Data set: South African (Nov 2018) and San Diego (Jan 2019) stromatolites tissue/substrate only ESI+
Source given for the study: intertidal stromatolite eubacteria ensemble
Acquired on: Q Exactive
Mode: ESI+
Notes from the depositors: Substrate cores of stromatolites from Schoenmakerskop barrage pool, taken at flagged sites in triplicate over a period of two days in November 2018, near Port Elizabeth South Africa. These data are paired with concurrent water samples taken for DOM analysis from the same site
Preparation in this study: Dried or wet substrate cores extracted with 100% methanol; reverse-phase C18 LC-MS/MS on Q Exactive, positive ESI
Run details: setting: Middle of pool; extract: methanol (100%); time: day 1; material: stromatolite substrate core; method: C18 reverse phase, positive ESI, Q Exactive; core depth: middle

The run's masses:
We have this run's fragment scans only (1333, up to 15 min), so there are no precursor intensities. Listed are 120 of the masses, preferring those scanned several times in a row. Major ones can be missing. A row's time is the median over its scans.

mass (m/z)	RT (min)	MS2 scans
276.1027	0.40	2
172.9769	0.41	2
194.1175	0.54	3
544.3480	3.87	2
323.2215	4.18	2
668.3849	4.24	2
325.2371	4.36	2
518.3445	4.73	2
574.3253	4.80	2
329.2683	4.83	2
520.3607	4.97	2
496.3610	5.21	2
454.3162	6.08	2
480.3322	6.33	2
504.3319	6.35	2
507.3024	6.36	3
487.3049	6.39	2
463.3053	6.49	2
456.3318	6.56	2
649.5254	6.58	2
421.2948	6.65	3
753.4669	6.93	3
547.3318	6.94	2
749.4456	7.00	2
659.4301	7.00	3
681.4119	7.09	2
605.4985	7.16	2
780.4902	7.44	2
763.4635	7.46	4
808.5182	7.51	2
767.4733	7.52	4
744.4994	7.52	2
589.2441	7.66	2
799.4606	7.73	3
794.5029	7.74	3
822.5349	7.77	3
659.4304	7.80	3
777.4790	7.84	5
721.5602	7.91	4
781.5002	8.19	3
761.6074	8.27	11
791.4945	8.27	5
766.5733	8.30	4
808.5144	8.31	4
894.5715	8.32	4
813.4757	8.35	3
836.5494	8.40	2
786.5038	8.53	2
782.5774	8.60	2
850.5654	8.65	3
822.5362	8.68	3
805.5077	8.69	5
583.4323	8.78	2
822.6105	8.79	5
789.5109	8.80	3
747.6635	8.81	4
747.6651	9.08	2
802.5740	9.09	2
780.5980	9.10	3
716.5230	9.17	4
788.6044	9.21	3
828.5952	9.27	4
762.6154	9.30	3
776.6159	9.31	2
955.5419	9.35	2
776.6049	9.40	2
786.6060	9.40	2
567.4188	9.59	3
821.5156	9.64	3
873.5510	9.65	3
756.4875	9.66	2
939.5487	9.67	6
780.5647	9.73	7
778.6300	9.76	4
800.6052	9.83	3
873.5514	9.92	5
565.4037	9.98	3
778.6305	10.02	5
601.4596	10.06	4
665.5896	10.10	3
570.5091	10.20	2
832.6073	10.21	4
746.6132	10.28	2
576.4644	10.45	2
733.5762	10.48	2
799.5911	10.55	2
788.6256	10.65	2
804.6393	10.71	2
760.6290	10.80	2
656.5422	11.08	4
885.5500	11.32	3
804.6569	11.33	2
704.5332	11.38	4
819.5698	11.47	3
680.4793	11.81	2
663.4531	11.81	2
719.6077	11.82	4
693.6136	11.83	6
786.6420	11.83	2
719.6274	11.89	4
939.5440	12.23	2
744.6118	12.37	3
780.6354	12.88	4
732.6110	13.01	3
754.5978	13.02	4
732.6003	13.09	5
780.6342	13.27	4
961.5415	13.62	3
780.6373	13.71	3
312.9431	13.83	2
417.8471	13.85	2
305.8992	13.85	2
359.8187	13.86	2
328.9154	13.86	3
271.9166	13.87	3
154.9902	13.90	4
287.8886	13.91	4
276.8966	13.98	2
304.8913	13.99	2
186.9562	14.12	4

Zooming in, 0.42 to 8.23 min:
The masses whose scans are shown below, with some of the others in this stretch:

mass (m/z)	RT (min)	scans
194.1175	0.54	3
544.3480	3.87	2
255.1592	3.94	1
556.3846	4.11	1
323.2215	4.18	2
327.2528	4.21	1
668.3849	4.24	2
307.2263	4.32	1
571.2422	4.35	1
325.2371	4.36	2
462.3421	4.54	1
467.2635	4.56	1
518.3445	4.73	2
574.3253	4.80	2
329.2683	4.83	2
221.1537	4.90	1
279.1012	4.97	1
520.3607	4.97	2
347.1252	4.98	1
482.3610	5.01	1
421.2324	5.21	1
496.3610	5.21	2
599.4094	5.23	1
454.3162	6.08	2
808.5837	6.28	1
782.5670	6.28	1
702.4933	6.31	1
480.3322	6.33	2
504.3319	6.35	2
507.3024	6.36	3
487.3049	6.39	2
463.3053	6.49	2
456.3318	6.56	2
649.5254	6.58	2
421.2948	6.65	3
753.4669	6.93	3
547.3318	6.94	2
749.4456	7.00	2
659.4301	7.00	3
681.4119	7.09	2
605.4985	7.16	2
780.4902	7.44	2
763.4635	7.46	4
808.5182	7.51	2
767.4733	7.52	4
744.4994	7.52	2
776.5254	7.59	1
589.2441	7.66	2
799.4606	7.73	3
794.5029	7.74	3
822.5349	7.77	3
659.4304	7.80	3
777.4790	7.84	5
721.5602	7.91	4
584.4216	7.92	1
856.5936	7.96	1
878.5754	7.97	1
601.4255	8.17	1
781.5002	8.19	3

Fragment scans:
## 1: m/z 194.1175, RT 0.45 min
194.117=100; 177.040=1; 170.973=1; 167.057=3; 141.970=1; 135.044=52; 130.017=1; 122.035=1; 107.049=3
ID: Composition C11H16NO2+; not identified further.
Assigned peaks: 194.117: precursor; 135.044: C8H7O2+ loss of C3H9N; 107.049: C7H7O+ loss of C4H9NO

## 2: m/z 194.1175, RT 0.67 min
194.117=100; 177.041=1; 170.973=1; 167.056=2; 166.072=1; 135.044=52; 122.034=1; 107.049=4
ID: Composition C11H16NO2+; not identified further.
Assigned peaks: 194.117: precursor; 135.044: C8H7O2+ loss of C3H9N; 107.049: C7H7O+ loss of C4H9NO

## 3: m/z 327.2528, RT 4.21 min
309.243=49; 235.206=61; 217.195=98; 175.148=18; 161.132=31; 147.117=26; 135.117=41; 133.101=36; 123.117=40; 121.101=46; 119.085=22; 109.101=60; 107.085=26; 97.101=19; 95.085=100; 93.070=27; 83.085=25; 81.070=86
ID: Composition C19H35O4+; not identified further.
Assigned peaks: 309.243: C19H33O3+ loss of H2O; 235.206: C16H27O+ loss of C3H8O3; 217.195: C16H25+; 175.148: C13H19+; 161.132: C12H17+; 147.117: C11H15+; 135.117: C10H15+ loss of C9H20O4; 133.101: C10H13+; 123.117: C9H15+; 121.101: C9H13+; 119.085: C9H11+; 109.101: C8H13+; 107.085: C8H11+; 97.101: C7H13+; 95.085: C7H11+; 93.070: C7H9+; 83.085: C6H11+; 81.070: C6H9+

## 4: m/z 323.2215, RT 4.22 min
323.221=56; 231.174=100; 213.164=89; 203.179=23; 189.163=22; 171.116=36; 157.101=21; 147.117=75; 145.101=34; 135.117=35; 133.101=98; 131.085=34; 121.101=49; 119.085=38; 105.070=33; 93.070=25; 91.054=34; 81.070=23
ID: Composition C19H31O4+; not identified further.
Assigned peaks: 323.221: precursor; 231.174: C16H23O+ loss of C3H8O3; 213.164: C16H21+; 203.179: C15H23+ loss of C4H8O4; 189.163: C14H21+ loss of C5H10O4; 171.116: C13H15+; 157.101: C12H13+; 147.117: C11H15+ loss of C8H16O4; 145.101: C11H13+ loss of C8H18O4; 135.117: C10H15+ loss of C9H16O4; 133.101: C10H13+ loss of C9H18O4; 131.085: C10H11+ loss of C9H20O4; 121.101: C9H13+; 119.085: C9H11+; 105.070: C8H9+; 93.070: C7H9+; 91.054: C7H7+; 81.070: C6H9+

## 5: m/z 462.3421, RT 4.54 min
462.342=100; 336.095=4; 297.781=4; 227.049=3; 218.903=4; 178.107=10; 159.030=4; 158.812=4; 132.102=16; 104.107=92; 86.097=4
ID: [M+H]+ of C24H47NO7; a weak lead is LDGCC 14:0, CCCCCCCCCCCCCC(=O)OCC(O)COC(OCC[N+](C)(C)C)C(=O)[O-] or something close to it.
Assigned peaks: 462.342: precursor; 178.107: C7H16NO4+; 132.102: C6H14NO2+; 104.107: C5H14NO+

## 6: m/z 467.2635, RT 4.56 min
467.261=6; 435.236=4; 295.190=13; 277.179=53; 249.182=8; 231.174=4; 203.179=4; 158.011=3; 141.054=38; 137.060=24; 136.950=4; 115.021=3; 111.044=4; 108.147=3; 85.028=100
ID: Ion formula probably C25H39O8+.
Assigned peaks: 467.261: precursor; 435.236: C24H35O7+ loss of CH4O; 295.190: C17H27O4+ loss of C8H12O4; 277.179: C17H25O3+ loss of C8H14O5; 141.054: C7H9O3+; 137.060: C8H9O2+; 85.028: C4H5O2+

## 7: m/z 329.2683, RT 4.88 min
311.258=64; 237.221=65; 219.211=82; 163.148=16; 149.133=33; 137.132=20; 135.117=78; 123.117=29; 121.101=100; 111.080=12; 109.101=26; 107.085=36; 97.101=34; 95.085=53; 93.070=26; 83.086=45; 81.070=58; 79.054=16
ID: Composition C19H37O4+; not identified further.
Assigned peaks: 311.258: C19H35O3+ loss of H2O; 237.221: C16H29O+ loss of C3H8O3; 219.211: C16H27+; 163.148: C12H19+; 149.133: C11H17+; 137.132: C10H17+ loss of C9H20O4; 135.117: C10H15+; 123.117: C9H15+; 121.101: C9H13+; 111.080: C7H11O+; 109.101: C8H13+; 107.085: C8H11+; 97.101: C7H13+; 95.085: C7H11+; 93.070: C7H9+; 83.086: C6H11+; 81.070: C6H9+; 79.054: C6H7+

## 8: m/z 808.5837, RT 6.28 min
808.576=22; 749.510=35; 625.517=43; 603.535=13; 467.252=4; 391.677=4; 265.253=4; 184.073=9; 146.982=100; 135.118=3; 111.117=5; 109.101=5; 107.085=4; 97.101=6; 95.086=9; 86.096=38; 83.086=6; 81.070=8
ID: C44H84NNaO8P+; most likely C44H84NO8P as [M+Na]+. No structure assigned.
Assigned peaks: 808.576: precursor; 749.510: C41H75NaO8P+ loss of C3H9N; 265.253: C18H33O+; 146.982: C2H5NaO4P+; 111.117: C8H15+; 109.101: C8H13+; 97.101: C7H13+; 95.086: C7H11+; 86.096: C5H12N+; 83.086: C6H11+; 81.070: C6H9+

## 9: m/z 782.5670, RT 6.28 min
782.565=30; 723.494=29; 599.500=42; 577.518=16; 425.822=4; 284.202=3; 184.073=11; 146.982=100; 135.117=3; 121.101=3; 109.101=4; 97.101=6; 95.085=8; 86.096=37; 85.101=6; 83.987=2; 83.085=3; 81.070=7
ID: Probably PC 34:1, C42H82NO8P, as [M+Na]+.
Assigned peaks: 782.565: precursor; 723.494: C39H73NaO8P+ loss of C3H9N; 599.500: C37H68NaO4+ loss of C5H14NO4P; 146.982: C2H5NaO4P+; 109.101: C8H13+; 97.101: C7H13+; 95.085: C7H11+; 86.096: C5H12N+; 85.101: C6H13+; 81.070: C6H9+

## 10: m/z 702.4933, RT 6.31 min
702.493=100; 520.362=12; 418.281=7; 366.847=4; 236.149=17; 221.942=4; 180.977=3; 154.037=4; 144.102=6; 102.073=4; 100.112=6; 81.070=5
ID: Low-mass fragments fit 144.102 C7H14NO2+, 100.112 C6H14N+, 81.070 C6H9+. No confident formula. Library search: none.

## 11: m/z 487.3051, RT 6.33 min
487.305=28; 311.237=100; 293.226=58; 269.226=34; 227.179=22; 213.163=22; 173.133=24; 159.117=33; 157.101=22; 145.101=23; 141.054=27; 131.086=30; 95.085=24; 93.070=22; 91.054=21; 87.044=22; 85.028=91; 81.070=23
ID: Composition C29H43O6+; not identified further.
Assigned peaks: 487.305: precursor; 311.237: C22H31O+ loss of C7H12O5; 293.226: C22H29+ loss of C7H14O6; 269.226: C20H29+; 227.179: C17H23+; 213.163: C16H21+; 173.133: C13H17+; 159.117: C12H15+; 157.101: C12H13+; 145.101: C11H13+; 141.054: C7H9O3+; 131.086: C10H11+; 95.085: C7H11+; 93.070: C7H9+; 91.054: C7H7+; 87.044: C4H7O2+; 85.028: C4H5O2+; 81.070: C6H9+

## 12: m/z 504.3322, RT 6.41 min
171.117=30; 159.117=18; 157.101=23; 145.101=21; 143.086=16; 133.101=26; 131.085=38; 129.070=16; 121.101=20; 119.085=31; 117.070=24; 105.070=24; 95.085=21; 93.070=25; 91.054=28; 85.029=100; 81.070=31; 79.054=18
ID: Composition C29H46NO6+; not identified further.
Assigned peaks: 171.117: C13H15+; 159.117: C12H15+; 157.101: C12H13+; 145.101: C11H13+; 143.086: C11H11+; 133.101: C10H13+; 131.085: C10H11+; 129.070: C10H9+; 121.101: C9H13+; 119.085: C9H11+; 117.070: C9H9+; 105.070: C8H9+; 95.085: C7H11+; 93.070: C7H9+; 91.054: C7H7+; 85.029: C4H5O2+; 81.070: C6H9+; 79.054: C6H7+

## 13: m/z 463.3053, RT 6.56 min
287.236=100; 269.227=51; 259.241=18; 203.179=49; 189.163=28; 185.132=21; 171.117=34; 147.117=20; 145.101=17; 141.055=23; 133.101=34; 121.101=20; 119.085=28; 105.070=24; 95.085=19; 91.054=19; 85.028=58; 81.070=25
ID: Composition C27H43O6+; not identified further.
Assigned peaks: 287.236: C20H31O+ loss of C7H12O5; 269.227: C20H29+ loss of C7H14O6; 259.241: C19H31+; 203.179: C15H23+; 189.163: C14H21+; 185.132: C14H17+; 171.117: C13H15+; 147.117: C11H15+; 145.101: C11H13+; 141.055: C7H9O3+; 133.101: C10H13+; 121.101: C9H13+; 119.085: C9H11+; 105.070: C8H9+; 95.085: C7H11+; 91.054: C7H7+; 85.028: C4H5O2+; 81.070: C6H9+

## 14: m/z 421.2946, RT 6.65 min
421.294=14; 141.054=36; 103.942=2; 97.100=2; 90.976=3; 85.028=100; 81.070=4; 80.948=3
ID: Composition C25H41O5+; not identified further. This ion alone may not settle the call.
Assigned peaks: 421.294: precursor; 141.054: C7H9O3+; 85.028: C4H5O2+

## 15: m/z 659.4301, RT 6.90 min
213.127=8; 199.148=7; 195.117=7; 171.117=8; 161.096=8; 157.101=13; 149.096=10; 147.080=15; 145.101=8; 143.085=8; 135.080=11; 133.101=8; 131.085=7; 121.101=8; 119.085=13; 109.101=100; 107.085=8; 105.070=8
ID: [M+H]+ of Fucoxanthin (C42H58O6); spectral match. CC(=O)OC1CC(C)(C)C(=C=CC(C)=CC=CC(C)=CC=CC=C(C)C=CC=C(C)C(=O)CC23OC2(C)CC(O)CC3(C)C)C(C)(O)C1 No standard was run, so an isomer is possible.
Assigned peaks: 213.127: C15H17O+; 199.148: C15H19+; 195.117: C15H15+; 171.117: C13H15+; 161.096: C11H13O+; 157.101: C12H13+; 149.096: C10H13O+; 147.080: C10H11O+; 145.101: C11H13+; 143.085: C11H11+; 135.080: C9H11O+; 133.101: C10H13+; 131.085: C10H11+; 121.101: C9H13+; 119.085: C9H11+; 109.101: C8H13+; 107.085: C8H11+; 105.070: C8H9+

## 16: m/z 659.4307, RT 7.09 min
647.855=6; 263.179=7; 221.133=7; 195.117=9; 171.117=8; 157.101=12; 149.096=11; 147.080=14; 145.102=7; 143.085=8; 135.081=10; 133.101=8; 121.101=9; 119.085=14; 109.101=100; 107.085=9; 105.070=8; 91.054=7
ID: [M+H]+ of C42H58O6. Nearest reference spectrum Fucoxanthin, CC(=O)OC1CC(C)(C)C(=C=CC(C)=CC=CC(C)=CC=CC=C(C)C=CC=C(C)C(=O)CC23OC2(C)CC(O)CC3(C)C)C(C)(O)C1; the fit is partial, so an isomer is as likely.
Assigned peaks: 221.133: C17H17+; 195.117: C15H15+; 171.117: C13H15+; 157.101: C12H13+; 149.096: C10H13O+; 147.080: C10H11O+; 145.102: C11H13+; 143.085: C11H11+; 135.081: C9H11O+; 133.101: C10H13+; 121.101: C9H13+; 119.085: C9H11+; 109.101: C8H13+; 107.085: C8H11+; 105.070: C8H9+

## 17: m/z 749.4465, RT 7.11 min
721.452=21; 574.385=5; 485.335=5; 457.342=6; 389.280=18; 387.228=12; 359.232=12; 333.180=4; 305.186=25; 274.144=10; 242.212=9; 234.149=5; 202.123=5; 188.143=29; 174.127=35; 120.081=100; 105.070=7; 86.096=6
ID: C42H61N4O8+; most likely C42H60N4O8 as [M+H]+. No structure assigned.
Assigned peaks: 721.452: C41H61N4O7+ loss of CO; 574.385: C32H52N3O6+ loss of C10H9NO2; 457.342: C28H45N2O3+; 389.280: C23H37N2O3+; 387.228: C22H31N2O4+; 359.232: C21H31N2O3+; 333.180: C18H25N2O4+; 305.186: C17H25N2O3+; 274.144: C16H20NO3+; 242.212: C14H28NO2+; 234.149: C14H20NO2+; 202.123: C13H16NO+; 188.143: C13H18N+; 174.127: C12H16N+; 120.081: C8H10N+; 105.070: C8H9+; 86.096: C5H12N+

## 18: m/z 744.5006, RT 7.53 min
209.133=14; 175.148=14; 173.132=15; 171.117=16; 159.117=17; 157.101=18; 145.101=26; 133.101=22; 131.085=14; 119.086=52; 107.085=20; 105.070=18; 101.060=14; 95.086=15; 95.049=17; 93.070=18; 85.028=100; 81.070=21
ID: Low-mass fragments fit 173.132 C13H17+, 171.117 C13H15+, 159.117 C12H15+, 157.101 C12H13+, 145.101 C11H13+, 133.101 C10H13+, 131.085 C10H11+, 119.086 C9H11+, 107.085 C8H11+, 105.070 C8H9+, 101.060 C5H9O2+, 95.086 C7H11+, 93.070 C7H9+, 85.028 C4H5O2+, 81.070 C6H9+. Ranked ion formulas (unconfirmed): C36H75NO12P+ 0.16. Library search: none.

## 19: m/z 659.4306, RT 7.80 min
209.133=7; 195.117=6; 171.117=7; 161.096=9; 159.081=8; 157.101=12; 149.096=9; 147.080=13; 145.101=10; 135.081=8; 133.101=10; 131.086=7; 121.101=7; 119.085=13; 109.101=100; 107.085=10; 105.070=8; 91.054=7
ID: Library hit: Fucoxanthin; C42H58O6; [M+H]+; CC(=O)OC1CC(C)(C)C(=C=CC(C)=CC=CC(C)=CC=CC=C(C)C=CC=C(C)C(=O)CC23OC2(C)CC(O)CC3(C)C)C(C)(O)C1.
Assigned peaks: 209.133: C16H17+; 195.117: C15H15+; 171.117: C13H15+; 161.096: C11H13O+; 159.081: C11H11O+; 157.101: C12H13+; 149.096: C10H13O+; 147.080: C10H11O+; 145.101: C11H13+; 135.081: C9H11O+; 133.101: C10H13+; 131.086: C10H11+; 121.101: C9H13+; 119.085: C9H11+; 109.101: C8H13+; 107.085: C8H11+; 105.070: C8H9+

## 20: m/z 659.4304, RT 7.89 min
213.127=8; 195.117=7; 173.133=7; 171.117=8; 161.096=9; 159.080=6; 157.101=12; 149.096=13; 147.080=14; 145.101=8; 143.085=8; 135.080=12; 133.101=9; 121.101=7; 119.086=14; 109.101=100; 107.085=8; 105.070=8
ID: Putatively Fucoxanthin (C42H58O6, [M+H]+): CC(=O)OC1CC(C)(C)C(=C=CC(C)=CC=CC(C)=CC=CC=C(C)C=CC=C(C)C(=O)CC23OC2(C)CC(O)CC3(C)C)C(C)(O)C1 A positional isomer or stereoisomer could give the same spectrum.
Assigned peaks: 213.127: C15H17O+; 195.117: C15H15+; 173.133: C13H17+; 171.117: C13H15+; 161.096: C11H13O+; 159.080: C11H11O+; 157.101: C12H13+; 149.096: C10H13O+; 147.080: C10H11O+; 145.101: C11H13+; 143.085: C11H11+; 135.080: C9H11O+; 133.101: C10H13+; 121.101: C9H13+; 119.086: C9H11+; 109.101: C8H13+; 107.085: C8H11+; 105.070: C8H9+

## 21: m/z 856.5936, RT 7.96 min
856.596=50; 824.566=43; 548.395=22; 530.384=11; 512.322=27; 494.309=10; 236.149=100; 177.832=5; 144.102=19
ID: Precursor loses CH4O to 824.566. Low-mass fragments fit 144.102 C7H14NO2+. No confident formula. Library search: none.

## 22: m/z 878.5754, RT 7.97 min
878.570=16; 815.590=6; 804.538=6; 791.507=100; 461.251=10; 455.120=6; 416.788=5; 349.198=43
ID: Ion formula probably C45H82NO15+. What was isolated is the M+2 isotope of that ion.

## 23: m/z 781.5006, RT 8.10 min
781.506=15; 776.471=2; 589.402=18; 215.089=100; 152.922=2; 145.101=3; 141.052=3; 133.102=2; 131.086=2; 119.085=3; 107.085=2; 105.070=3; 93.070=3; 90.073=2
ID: C48H70NaO7+; most likely C48H70O7 as [M+Na]+. No structure assigned.
Assigned peaks: 781.506: precursor; 589.402: C40H54NaO2+ loss of C8H16O5; 215.089: C8H16NaO5+
Chance of each structure for C48H70O7 [M+Na]+: Myxol 2'-(2,4-di-O-methyl-fucoside), COC1C(C)OC(OC(C=CC(C)=CC=CC(C)=CC=CC(C)=CC=CC=C(C)C=CC=C(C)C=CC2=C(C)CC(O)CC2(C)C)C(C)(C)O)C(OC)C1O (0.43); something else (0.57)

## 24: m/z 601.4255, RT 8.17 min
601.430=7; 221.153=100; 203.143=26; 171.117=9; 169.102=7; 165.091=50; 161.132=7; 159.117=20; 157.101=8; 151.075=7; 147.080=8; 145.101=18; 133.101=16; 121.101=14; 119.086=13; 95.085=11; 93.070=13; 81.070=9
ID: Composition C40H57O4+; not identified further.
Assigned peaks: 601.430: precursor; 221.153: C14H21O2+; 203.143: C14H19O+; 171.117: C13H15+; 165.091: C10H13O2+; 161.132: C12H17+; 159.117: C12H15+; 157.101: C12H13+; 151.075: C9H11O2+; 147.080: C10H11O+; 145.101: C11H13+; 133.101: C10H13+; 121.101: C9H13+; 119.086: C9H11+; 95.085: C7H11+; 93.070: C7H9+; 81.070: C6H9+

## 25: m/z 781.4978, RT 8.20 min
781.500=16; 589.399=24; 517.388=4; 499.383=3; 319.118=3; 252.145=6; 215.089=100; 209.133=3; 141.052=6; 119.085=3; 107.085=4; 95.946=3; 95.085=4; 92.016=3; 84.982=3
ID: C48H70NaO7+; most likely C48H70O7 as [M+Na]+. No structure assigned.
Assigned peaks: 781.500: precursor; 589.399: C40H54NaO2+ loss of C8H16O5; 215.089: C8H16NaO5+; 141.052: C5H10NaO3+; 107.085: C8H11+; 95.085: C7H11+
Chance of each structure for C48H70O7 [M+Na]+: Myxol 2'-(2,4-di-O-methyl-fucoside), COC1C(C)OC(OC(C=CC(C)=CC=CC(C)=CC=CC(C)=CC=CC=C(C)C=CC=C(C)C=CC2=C(C)CC(O)CC2(C)C)C(C)(C)O)C(OC)C1O (0.43); something else (0.57)

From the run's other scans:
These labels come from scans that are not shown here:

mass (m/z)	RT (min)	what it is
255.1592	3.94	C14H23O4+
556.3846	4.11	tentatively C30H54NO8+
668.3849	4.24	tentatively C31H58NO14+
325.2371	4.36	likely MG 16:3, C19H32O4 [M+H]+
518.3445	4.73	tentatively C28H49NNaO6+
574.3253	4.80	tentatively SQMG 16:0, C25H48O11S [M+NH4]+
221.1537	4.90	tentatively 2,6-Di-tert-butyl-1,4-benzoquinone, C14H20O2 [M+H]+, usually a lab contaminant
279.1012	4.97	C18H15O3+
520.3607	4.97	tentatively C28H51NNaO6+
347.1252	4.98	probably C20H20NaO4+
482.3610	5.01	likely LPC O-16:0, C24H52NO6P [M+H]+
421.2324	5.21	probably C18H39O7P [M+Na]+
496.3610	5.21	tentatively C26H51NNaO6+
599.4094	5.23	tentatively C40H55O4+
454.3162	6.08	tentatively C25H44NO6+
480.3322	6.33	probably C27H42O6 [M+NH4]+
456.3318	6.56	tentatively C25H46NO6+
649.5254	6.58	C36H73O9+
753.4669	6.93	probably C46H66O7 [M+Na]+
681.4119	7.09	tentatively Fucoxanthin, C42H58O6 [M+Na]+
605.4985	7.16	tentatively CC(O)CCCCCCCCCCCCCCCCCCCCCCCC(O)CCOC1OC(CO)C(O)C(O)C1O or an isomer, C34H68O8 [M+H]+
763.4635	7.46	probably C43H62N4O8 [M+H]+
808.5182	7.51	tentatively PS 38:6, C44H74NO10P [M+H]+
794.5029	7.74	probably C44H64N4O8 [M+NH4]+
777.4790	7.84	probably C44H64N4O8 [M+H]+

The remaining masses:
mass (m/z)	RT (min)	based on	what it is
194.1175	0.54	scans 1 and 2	C11H16NO2+
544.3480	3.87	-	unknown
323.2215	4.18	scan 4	C19H31O4+
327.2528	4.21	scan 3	C19H35O4+
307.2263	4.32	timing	probably [M+H-H2O]+ of the molecule that gives 325.2371 (likely MG 16:3)
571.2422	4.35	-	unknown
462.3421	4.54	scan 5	tentatively LDGCC 14:0 or an isomer, C24H47NO7 [M+H]+
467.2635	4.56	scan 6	tentatively C25H39O8+
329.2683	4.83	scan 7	C19H37O4+
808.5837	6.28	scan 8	probably C44H84NO8P [M+Na]+
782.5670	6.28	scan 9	likely PC 34:1, C42H82NO8P [M+Na]+
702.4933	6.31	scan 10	unknown
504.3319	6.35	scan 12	C29H46NO6+
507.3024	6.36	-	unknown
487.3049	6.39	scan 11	C29H43O6+
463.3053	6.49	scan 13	C27H43O6+
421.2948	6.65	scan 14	probably C25H41O5+
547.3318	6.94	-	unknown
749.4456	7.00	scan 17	probably C42H60N4O8 [M+H]+
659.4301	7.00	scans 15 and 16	putatively Fucoxanthin, C42H58O6 [M+H]+
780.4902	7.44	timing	probably [M+NH4]+ of the molecule that gives 763.4635 (C43H62N4O8)
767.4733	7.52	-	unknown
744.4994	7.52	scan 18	unknown
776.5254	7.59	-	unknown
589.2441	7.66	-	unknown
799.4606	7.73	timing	probably [M+Na]+ of the molecule that gives 794.5029 (C44H64N4O8)
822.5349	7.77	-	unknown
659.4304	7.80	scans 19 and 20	putatively Fucoxanthin, C42H58O6 [M+H]+
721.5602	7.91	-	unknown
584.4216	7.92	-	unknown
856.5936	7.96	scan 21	unknown
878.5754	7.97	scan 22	perhaps an isotope peak of C45H82NO15+
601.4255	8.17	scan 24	C40H57O4+
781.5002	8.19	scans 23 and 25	probably C48H70O7 [M+Na]+

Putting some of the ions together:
- At 4.36 min, 2 masses probably come from one molecule, likely MG 16:3 (C19H32O4): 325.2371 [M+H]+ and 307.2263 [M+H-H2O]+.
- At 7.46 min, 2 masses probably come from one molecule, C43H62N4O8: 763.4635 [M+H]+ and 780.4902 [M+NH4]+.
- At 7.74 min, 2 masses probably come from one molecule, C44H64N4O8: 794.5029 [M+NH4]+ and 799.4606 [M+Na]+.